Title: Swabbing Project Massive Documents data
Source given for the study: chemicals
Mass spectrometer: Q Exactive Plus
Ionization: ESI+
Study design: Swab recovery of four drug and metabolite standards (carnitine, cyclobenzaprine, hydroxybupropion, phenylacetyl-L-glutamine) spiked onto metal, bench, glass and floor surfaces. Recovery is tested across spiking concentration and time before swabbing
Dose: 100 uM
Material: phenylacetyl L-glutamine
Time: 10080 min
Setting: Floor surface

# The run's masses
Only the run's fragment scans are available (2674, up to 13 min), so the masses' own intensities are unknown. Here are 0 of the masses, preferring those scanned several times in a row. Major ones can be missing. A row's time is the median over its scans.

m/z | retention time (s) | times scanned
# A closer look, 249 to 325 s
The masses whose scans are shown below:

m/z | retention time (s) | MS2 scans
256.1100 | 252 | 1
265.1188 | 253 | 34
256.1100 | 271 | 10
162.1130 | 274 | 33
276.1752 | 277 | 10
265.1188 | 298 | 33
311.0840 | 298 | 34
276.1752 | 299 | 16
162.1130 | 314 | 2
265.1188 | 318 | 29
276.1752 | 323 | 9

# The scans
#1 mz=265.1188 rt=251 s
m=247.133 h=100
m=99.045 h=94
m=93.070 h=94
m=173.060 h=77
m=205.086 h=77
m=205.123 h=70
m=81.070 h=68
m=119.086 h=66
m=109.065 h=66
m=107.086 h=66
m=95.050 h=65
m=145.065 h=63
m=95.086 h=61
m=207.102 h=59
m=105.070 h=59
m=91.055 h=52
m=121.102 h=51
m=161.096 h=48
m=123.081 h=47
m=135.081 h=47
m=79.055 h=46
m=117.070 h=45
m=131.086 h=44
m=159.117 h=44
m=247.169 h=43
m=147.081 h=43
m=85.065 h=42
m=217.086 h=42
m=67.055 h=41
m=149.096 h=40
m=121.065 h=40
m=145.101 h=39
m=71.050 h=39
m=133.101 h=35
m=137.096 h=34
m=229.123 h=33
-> Ion formula probably C13H17N2O4+. Confidence 0.60.
Peak assignments: 207.102 C12H15O3+ (CH2N2O lost) | 205.086 C12H13O3+ (CH4N2O lost) | 173.060 C11H9O2+ (C2H8N2O2 lost) | 161.096 C11H13O+ | 159.117 C12H15+ | 149.096 C10H13O+ | 147.081 C10H11O+ | 145.101 C11H13+ | 145.065 C10H9O+ | 137.096 C9H13O+ | 135.081 C9H11O+ | 133.101 C10H13+ | 131.086 C10H11+ | 123.081 C8H11O+ | 121.102 C9H13+ | 121.065 C8H9O+ | 119.086 C9H11+ | 117.070 C9H9+ | 109.065 C7H9O+ | 107.086 C8H11+ | 105.070 C8H9+ | 99.045 C5H7O2+ | 95.086 C7H11+ | 95.050 C6H7O+ | 93.070 C7H9+ | 91.055 C7H7+ | 85.065 C5H9O+ | 81.070 C6H9+ | 79.055 C6H7+ | 71.050 C4H7O+ | 67.055 C5H7+

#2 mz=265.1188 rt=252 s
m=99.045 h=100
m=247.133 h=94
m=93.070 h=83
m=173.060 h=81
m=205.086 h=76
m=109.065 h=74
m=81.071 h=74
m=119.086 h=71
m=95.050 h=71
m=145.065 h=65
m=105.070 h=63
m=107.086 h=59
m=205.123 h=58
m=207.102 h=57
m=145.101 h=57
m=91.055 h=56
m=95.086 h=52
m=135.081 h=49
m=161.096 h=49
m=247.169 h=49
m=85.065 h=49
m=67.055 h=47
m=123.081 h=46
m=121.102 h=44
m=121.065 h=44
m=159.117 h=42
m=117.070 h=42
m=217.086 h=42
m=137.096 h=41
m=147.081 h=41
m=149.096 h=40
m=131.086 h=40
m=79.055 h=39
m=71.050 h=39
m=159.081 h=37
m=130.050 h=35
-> Ion formula probably C13H17N2O4+. Confidence 0.60.
Peak assignments: 207.102 C12H15O3+ (CH2N2O lost) | 205.086 C12H13O3+ (CH4N2O lost) | 173.060 C11H9O2+ (C2H8N2O2 lost) | 161.096 C11H13O+ | 159.117 C12H15+ | 159.081 C11H11O+ | 149.096 C10H13O+ | 147.081 C10H11O+ | 145.101 C11H13+ | 145.065 C10H9O+ | 137.096 C9H13O+ | 135.081 C9H11O+ | 131.086 C10H11+ | 130.050 C5H8NO3+ | 123.081 C8H11O+ | 121.102 C9H13+ | 121.065 C8H9O+ | 119.086 C9H11+ | 117.070 C9H9+ | 109.065 C7H9O+ | 107.086 C8H11+ | 105.070 C8H9+ | 99.045 C5H7O2+ | 95.086 C7H11+ | 95.050 C6H7O+ | 93.070 C7H9+ | 91.055 C7H7+ | 85.065 C5H9O+ | 81.071 C6H9+ | 79.055 C6H7+ | 71.050 C4H7O+ | 67.055 C5H7+

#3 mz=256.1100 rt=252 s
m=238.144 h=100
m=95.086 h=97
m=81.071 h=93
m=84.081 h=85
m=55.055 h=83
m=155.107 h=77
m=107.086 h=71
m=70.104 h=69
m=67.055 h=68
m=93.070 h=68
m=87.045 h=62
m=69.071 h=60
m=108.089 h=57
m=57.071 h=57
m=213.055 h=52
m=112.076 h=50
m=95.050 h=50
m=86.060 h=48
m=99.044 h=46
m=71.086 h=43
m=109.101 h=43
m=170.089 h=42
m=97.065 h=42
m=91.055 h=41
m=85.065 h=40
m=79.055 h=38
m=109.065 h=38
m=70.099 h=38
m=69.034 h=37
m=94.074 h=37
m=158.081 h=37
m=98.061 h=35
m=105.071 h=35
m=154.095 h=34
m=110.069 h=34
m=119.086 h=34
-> Ion formula probably C13H19ClNO2+. The call may need more than this one scan. Confidence 0.58.
Chance of each structure for C13H18ClNO2 [M+H]+: 14% Radafaxine, CC1NC(C)(C)COC1(O)c1cccc(Cl)c1 | 3% hydroxybupropion, CC(NC(C)(C)CO)C(=O)c1cccc(Cl)c1 | 83% none of these
Peak assignments: 213.055 C10H12ClNO2+• | 155.107 C9H15O2+ | 119.086 C9H11+ | 112.076 C6H10NO+ | 109.101 C8H13+ | 109.065 C7H9O+ | 107.086 C8H11+ | 105.071 C8H9+ | 99.044 C5H7O2+ | 98.061 C5H8NO+ | 97.065 C6H9O+ | 95.086 C7H11+ | 95.050 C6H7O+ | 93.070 C7H9+ | 91.055 C7H7+ | 87.045 C4H7O2+ | 86.060 C4H8NO+ | 85.065 C5H9O+ | 84.081 C5H10N+ | 81.071 C6H9+ | 79.055 C6H7+ | 71.086 C5H11+ | 69.071 C5H9+ | 69.034 C4H5O+ | 67.055 C5H7+ | 57.071 C4H9+ | 55.055 C4H7+

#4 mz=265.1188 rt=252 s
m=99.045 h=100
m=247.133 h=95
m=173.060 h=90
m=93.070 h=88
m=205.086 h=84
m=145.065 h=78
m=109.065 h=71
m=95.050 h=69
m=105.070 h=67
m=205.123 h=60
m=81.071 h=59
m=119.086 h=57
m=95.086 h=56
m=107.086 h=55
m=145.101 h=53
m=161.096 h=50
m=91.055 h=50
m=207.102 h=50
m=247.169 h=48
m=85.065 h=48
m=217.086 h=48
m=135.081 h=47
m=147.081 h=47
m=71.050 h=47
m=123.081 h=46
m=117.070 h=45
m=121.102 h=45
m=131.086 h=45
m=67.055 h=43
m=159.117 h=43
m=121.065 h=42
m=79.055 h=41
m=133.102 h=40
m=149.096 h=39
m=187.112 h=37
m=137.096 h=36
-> Ion formula probably C13H17N2O4+. Confidence 0.60.
Peak assignments: 207.102 C12H15O3+ (CH2N2O lost) | 205.086 C12H13O3+ (CH4N2O lost) | 173.060 C11H9O2+ (C2H8N2O2 lost) | 161.096 C11H13O+ | 159.117 C12H15+ | 149.096 C10H13O+ | 147.081 C10H11O+ | 145.101 C11H13+ | 145.065 C10H9O+ | 137.096 C9H13O+ | 135.081 C9H11O+ | 133.102 C10H13+ | 131.086 C10H11+ | 123.081 C8H11O+ | 121.102 C9H13+ | 121.065 C8H9O+ | 119.086 C9H11+ | 117.070 C9H9+ | 109.065 C7H9O+ | 107.086 C8H11+ | 105.070 C8H9+ | 99.045 C5H7O2+ | 95.086 C7H11+ | 95.050 C6H7O+ | 93.070 C7H9+ | 91.055 C7H7+ | 85.065 C5H9O+ | 81.071 C6H9+ | 79.055 C6H7+ | 71.050 C4H7O+ | 67.055 C5H7+

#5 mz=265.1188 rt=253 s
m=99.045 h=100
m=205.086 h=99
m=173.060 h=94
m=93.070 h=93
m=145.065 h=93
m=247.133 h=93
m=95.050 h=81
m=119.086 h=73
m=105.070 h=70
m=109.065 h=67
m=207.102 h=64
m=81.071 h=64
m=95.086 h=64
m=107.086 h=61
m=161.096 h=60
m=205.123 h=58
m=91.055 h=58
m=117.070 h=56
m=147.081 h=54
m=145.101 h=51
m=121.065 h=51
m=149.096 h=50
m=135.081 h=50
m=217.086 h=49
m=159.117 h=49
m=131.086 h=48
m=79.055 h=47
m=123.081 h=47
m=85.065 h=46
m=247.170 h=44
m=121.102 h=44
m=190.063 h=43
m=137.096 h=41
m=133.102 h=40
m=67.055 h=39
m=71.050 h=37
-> Ion formula probably C13H17N2O4+. Confidence 0.60.
Peak assignments: 207.102 C12H15O3+ (CH2N2O lost) | 205.086 C12H13O3+ (CH4N2O lost) | 190.063 C11H10O3+• | 173.060 C11H9O2+ (C2H8N2O2 lost) | 161.096 C11H13O+ | 159.117 C12H15+ | 149.096 C10H13O+ | 147.081 C10H11O+ | 145.101 C11H13+ | 145.065 C10H9O+ | 137.096 C9H13O+ | 135.081 C9H11O+ | 133.102 C10H13+ | 131.086 C10H11+ | 123.081 C8H11O+ | 121.102 C9H13+ | 121.065 C8H9O+ | 119.086 C9H11+ | 117.070 C9H9+ | 109.065 C7H9O+ | 107.086 C8H11+ | 105.070 C8H9+ | 99.045 C5H7O2+ | 95.086 C7H11+ | 95.050 C6H7O+ | 93.070 C7H9+ | 91.055 C7H7+ | 85.065 C5H9O+ | 81.071 C6H9+ | 79.055 C6H7+ | 71.050 C4H7O+ | 67.055 C5H7+

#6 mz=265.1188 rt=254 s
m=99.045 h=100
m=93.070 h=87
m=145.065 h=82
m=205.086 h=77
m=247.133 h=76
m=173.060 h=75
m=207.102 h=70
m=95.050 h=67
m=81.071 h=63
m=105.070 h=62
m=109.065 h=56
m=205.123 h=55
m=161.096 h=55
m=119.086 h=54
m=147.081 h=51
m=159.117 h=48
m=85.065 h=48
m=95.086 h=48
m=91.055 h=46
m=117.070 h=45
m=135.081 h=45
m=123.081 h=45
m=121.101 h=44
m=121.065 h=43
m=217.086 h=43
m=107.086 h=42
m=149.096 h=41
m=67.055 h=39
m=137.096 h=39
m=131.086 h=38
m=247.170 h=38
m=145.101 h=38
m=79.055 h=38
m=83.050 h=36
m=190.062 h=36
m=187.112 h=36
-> Ion formula probably C13H17N2O4+. Confidence 0.60.
Peak assignments: 207.102 C12H15O3+ (CH2N2O lost) | 205.086 C12H13O3+ (CH4N2O lost) | 190.062 C11H10O3+• | 173.060 C11H9O2+ (C2H8N2O2 lost) | 161.096 C11H13O+ | 159.117 C12H15+ | 149.096 C10H13O+ | 147.081 C10H11O+ | 145.101 C11H13+ | 145.065 C10H9O+ | 137.096 C9H13O+ | 135.081 C9H11O+ | 131.086 C10H11+ | 123.081 C8H11O+ | 121.101 C9H13+ | 121.065 C8H9O+ | 119.086 C9H11+ | 117.070 C9H9+ | 109.065 C7H9O+ | 107.086 C8H11+ | 105.070 C8H9+ | 99.045 C5H7O2+ | 95.086 C7H11+ | 95.050 C6H7O+ | 93.070 C7H9+ | 91.055 C7H7+ | 85.065 C5H9O+ | 83.050 C5H7O+ | 81.071 C6H9+ | 79.055 C6H7+ | 67.055 C5H7+

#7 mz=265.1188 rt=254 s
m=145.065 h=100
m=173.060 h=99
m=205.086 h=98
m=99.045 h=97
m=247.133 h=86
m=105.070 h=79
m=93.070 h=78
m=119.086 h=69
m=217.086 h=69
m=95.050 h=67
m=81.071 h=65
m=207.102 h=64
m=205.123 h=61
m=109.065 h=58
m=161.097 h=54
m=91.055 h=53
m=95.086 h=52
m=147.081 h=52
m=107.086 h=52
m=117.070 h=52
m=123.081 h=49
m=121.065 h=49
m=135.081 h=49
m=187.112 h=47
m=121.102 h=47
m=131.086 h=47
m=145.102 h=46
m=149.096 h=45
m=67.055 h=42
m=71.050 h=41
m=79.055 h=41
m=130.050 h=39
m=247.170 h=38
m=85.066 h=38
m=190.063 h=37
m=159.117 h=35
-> Ion formula probably C13H17N2O4+. Confidence 0.60.
Peak assignments: 207.102 C12H15O3+ (CH2N2O lost) | 205.086 C12H13O3+ (CH4N2O lost) | 190.063 C11H10O3+• | 173.060 C11H9O2+ (C2H8N2O2 lost) | 161.097 C11H13O+ | 159.117 C12H15+ | 149.096 C10H13O+ | 147.081 C10H11O+ | 145.102 C11H13+ | 145.065 C10H9O+ | 135.081 C9H11O+ | 131.086 C10H11+ | 130.050 C5H8NO3+ | 123.081 C8H11O+ | 121.102 C9H13+ | 121.065 C8H9O+ | 119.086 C9H11+ | 117.070 C9H9+ | 109.065 C7H9O+ | 107.086 C8H11+ | 105.070 C8H9+ | 99.045 C5H7O2+ | 95.086 C7H11+ | 95.050 C6H7O+ | 93.070 C7H9+ | 91.055 C7H7+ | 85.066 C5H9O+ | 81.071 C6H9+ | 79.055 C6H7+ | 71.050 C4H7O+ | 67.055 C5H7+

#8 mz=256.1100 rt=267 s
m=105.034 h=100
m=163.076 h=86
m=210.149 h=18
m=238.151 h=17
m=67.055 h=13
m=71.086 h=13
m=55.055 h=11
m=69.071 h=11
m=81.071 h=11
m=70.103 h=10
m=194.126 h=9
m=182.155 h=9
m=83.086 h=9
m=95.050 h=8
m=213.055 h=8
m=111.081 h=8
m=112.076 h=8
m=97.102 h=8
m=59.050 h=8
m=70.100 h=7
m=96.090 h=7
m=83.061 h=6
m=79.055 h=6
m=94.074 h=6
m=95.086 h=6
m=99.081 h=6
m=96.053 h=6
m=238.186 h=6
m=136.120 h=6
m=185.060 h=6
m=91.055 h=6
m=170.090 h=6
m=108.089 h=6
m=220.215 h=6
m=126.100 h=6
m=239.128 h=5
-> Candidate ion formulas, none certain: C13H19ClNO2+, score 0.30. Low-mass fragments fit 97.102 C7H13+, 95.086 C7H11+, 91.055 C7H7+, 83.086 C6H11+, 83.061 C4H7N2+, 81.071 C6H9+, 79.055 C6H7+, 71.086 C5H11+, 69.071 C5H9+, 67.055 C5H7+, 59.050 C3H7O+, 55.055 C4H7+.

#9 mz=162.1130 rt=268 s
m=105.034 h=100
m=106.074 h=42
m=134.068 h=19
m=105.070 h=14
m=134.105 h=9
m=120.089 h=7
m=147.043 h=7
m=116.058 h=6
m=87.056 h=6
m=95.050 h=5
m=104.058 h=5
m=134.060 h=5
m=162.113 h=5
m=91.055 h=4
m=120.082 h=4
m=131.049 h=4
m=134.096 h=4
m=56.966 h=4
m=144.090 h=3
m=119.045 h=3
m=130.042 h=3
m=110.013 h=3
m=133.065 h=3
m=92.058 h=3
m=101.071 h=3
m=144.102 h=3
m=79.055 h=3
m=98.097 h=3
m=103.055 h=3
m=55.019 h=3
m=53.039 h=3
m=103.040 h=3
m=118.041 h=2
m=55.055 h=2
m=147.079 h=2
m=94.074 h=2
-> The ion is C7H16NO3+. A better scan would help confirm this. Much of the strong signal is not assigned to this ion.

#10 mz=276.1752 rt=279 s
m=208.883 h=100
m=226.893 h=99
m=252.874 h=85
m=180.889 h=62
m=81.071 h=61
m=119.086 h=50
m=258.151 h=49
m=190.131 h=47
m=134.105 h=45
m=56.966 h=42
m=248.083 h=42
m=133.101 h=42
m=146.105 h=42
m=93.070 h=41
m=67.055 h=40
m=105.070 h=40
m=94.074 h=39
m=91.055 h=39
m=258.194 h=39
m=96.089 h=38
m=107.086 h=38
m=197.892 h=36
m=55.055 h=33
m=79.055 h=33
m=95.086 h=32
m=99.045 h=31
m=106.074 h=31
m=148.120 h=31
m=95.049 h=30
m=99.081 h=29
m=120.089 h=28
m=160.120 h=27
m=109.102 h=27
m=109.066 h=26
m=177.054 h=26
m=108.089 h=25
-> The ion is C20H22N+. A better scan would help confirm this.

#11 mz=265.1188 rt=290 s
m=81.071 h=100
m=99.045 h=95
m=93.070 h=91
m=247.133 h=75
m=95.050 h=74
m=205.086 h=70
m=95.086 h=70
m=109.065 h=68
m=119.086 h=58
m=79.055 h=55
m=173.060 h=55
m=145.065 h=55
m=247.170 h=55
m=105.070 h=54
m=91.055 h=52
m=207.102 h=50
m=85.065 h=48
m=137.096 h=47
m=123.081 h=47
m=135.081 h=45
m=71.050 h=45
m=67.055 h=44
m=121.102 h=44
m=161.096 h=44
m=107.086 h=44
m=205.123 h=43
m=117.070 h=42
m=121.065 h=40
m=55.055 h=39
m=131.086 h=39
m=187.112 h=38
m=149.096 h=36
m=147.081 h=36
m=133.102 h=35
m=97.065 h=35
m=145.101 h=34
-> Likely Phenylacetylglutamine, NC(=O)CCC(NC(=O)Cc1ccccc1)C(=O)O (C13H16N2O4, [M+H]+). Confidence 0.75. Class: Carboxylic acids and derivatives. A better scan would help confirm this.
Chance of each structure for C13H16N2O4 [M+H]+: 75% Phenylacetylglutamine, NC(=O)CCC(NC(=O)Cc1ccccc1)C(=O)O | 3% 2-amino-5-oxo-5-[(2-phenylacetyl)amino]pentanoic acid, NC(CCC(=O)NC(=O)Cc1ccccc1)C(=O)O | 22% none of these
Peak assignments: 207.102 C12H15O3+ (CH2N2O lost) | 205.086 C12H13O3+ (CH4N2O lost) | 173.060 C11H9O2+ (C2H8N2O2 lost) | 161.096 C11H13O+ | 149.096 C10H13O+ | 147.081 C10H11O+ | 145.101 C11H13+ | 145.065 C10H9O+ | 137.096 C9H13O+ | 135.081 C9H11O+ | 133.102 C10H13+ | 131.086 C10H11+ | 123.081 C8H11O+ | 121.102 C9H13+ | 121.065 C8H9O+ | 119.086 C9H11+ | 117.070 C9H9+ | 109.065 C7H9O+ | 107.086 C8H11+ | 105.070 C8H9+ | 99.045 C5H7O2+ | 97.065 C6H9O+ | 95.086 C7H11+ | 95.050 C6H7O+ | 93.070 C7H9+ | 91.055 C7H7+ benzyl/tropylium | 85.065 C5H9O+ | 81.071 C6H9+ | 79.055 C6H7+ | 71.050 C4H7O+ | 67.055 C5H7+ | 55.055 C4H7+

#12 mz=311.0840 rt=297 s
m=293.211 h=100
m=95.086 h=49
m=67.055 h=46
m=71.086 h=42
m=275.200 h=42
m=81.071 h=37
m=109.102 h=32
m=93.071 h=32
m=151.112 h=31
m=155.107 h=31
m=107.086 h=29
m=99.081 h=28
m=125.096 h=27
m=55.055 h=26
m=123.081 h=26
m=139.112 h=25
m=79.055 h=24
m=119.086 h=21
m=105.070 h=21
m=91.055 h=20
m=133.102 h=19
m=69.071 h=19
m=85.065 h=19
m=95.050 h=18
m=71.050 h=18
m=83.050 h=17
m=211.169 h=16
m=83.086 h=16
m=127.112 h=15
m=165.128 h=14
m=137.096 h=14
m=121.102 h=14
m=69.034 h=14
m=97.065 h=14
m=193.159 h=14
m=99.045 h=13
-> Ion formula probably C12H15N4O4S+. A better scan would help confirm this. Confidence 0.62.
Chance of each structure for C12H14N4O4S [M+H]+: 24% Sulfadimethoxine, COc1cc(NS(=O)(=O)c2ccc(N)cc2)nc(OC)n1 | 5% Sulfadoxine, COc1ncnc(NS(=O)(=O)c2ccc(N)cc2)c1OC | 71% none of these
Peak assignments: 155.107 C9H15O2+ | 151.112 C10H15O+ | 139.112 C9H15O+ | 137.096 C9H13O+ | 133.102 C10H13+ | 125.096 C8H13O+ | 123.081 C8H11O+ | 121.102 C9H13+ | 119.086 C9H11+ | 109.102 C8H13+ | 107.086 C8H11+ | 105.070 C8H9+ | 99.081 C6H11O+ | 99.045 C5H7O2+ | 97.065 C6H9O+ | 95.086 C7H11+ | 95.050 C6H7O+ | 93.071 C7H9+ | 91.055 C7H7+ | 85.065 C5H9O+ | 83.086 C6H11+ | 83.050 C5H7O+ | 81.071 C6H9+ | 79.055 C6H7+ | 71.086 C5H11+ | 71.050 C4H7O+ | 69.071 C5H9+ | 69.034 C4H5O+ | 67.055 C5H7+ | 55.055 C4H7+

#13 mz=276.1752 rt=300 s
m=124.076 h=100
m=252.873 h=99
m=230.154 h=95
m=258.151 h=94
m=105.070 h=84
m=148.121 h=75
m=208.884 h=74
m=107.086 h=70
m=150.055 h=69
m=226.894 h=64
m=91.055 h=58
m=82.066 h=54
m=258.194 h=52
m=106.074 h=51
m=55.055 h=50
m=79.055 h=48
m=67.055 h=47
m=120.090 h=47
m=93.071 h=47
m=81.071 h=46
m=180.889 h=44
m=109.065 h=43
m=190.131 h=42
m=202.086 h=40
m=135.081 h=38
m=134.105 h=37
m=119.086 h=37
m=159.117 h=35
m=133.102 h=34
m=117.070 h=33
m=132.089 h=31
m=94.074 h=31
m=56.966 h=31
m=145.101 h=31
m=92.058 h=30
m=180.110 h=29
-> Ion formula probably C20H22N+. A better scan would help confirm this.

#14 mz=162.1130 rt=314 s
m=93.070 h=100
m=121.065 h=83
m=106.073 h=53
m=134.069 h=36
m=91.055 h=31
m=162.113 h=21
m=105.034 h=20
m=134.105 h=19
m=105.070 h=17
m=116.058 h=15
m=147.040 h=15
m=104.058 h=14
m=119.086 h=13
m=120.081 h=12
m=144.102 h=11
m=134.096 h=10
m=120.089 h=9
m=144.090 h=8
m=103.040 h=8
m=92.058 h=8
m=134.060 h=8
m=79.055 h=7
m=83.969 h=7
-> The ion is C7H16NO3+.

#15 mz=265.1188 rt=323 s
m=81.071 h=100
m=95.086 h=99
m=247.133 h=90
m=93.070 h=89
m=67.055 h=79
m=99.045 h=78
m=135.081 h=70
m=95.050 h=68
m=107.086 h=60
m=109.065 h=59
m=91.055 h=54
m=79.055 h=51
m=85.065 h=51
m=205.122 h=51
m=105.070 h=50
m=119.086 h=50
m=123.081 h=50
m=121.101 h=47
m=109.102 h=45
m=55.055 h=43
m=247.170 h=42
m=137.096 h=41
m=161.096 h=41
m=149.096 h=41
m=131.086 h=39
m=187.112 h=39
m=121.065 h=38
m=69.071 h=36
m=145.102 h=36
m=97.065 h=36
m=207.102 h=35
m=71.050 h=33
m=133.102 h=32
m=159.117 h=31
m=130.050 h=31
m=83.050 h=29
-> Ion formula probably C13H17N2O4+. A better scan would help confirm this. Confidence 0.83.
Chance of each structure for C13H16N2O4 [M+H]+: 17% Phenylacetylglutamine, NC(=O)CCC(NC(=O)Cc1ccccc1)C(=O)O | 83% none of these
Peak assignments: 207.102 C12H15O3+ (CH2N2O lost) | 161.096 C11H13O+ | 159.117 C12H15+ | 149.096 C10H13O+ | 145.102 C11H13+ | 137.096 C9H13O+ | 135.081 C9H11O+ | 133.102 C10H13+ | 131.086 C10H11+ | 130.050 C5H8NO3+ | 123.081 C8H11O+ | 121.101 C9H13+ | 121.065 C8H9O+ | 119.086 C9H11+ | 109.102 C8H13+ | 109.065 C7H9O+ | 107.086 C8H11+ | 105.070 C8H9+ | 99.045 C5H7O2+ | 97.065 C6H9O+ | 95.086 C7H11+ | 95.050 C6H7O+ | 93.070 C7H9+ | 91.055 C7H7+ | 85.065 C5H9O+ | 83.050 C5H7O+ | 81.071 C6H9+ | 79.055 C6H7+ | 71.050 C4H7O+ | 69.071 C5H9+ | 67.055 C5H7+ | 55.055 C4H7+

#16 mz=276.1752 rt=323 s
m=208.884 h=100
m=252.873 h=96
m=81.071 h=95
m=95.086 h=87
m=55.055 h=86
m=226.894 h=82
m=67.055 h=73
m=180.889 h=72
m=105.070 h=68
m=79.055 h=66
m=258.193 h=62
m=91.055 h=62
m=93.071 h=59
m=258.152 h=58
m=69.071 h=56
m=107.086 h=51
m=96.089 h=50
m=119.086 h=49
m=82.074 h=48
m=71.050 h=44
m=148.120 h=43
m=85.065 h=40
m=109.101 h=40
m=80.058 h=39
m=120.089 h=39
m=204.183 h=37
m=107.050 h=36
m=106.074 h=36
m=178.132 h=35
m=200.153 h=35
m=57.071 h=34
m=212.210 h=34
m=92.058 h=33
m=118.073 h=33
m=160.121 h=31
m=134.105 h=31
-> Ion formula probably C20H22N+. A better scan would help confirm this.

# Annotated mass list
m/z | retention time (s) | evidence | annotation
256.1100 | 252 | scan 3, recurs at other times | tentatively C13H19ClNO2+ (perhaps background, or a peak's tail)
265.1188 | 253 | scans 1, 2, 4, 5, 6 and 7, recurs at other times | tentatively C13H17N2O4+ (perhaps background, or a peak's tail)
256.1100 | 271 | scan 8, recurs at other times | unassigned (perhaps background, or a peak's tail)
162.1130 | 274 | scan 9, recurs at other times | probably C7H16NO3+ (the spectrum may be mixed) (perhaps background, or a peak's tail)
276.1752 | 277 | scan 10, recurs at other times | probably C20H22N+ (perhaps background, or a peak's tail)
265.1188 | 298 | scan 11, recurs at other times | likely Phenylacetylglutamine, C13H16N2O4 [M+H]+ (perhaps background, or a peak's tail)
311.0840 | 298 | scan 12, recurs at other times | tentatively C12H15N4O4S+ (perhaps background, or a peak's tail)
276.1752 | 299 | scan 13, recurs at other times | tentatively C20H22N+ (perhaps background, or a peak's tail)
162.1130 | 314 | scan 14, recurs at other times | probably C7H16NO3+ (perhaps background, or a peak's tail)
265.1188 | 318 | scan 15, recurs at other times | tentatively C13H17N2O4+ (perhaps background, or a peak's tail)
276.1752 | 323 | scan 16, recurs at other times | tentatively C20H22N+ (perhaps background, or a peak's tail)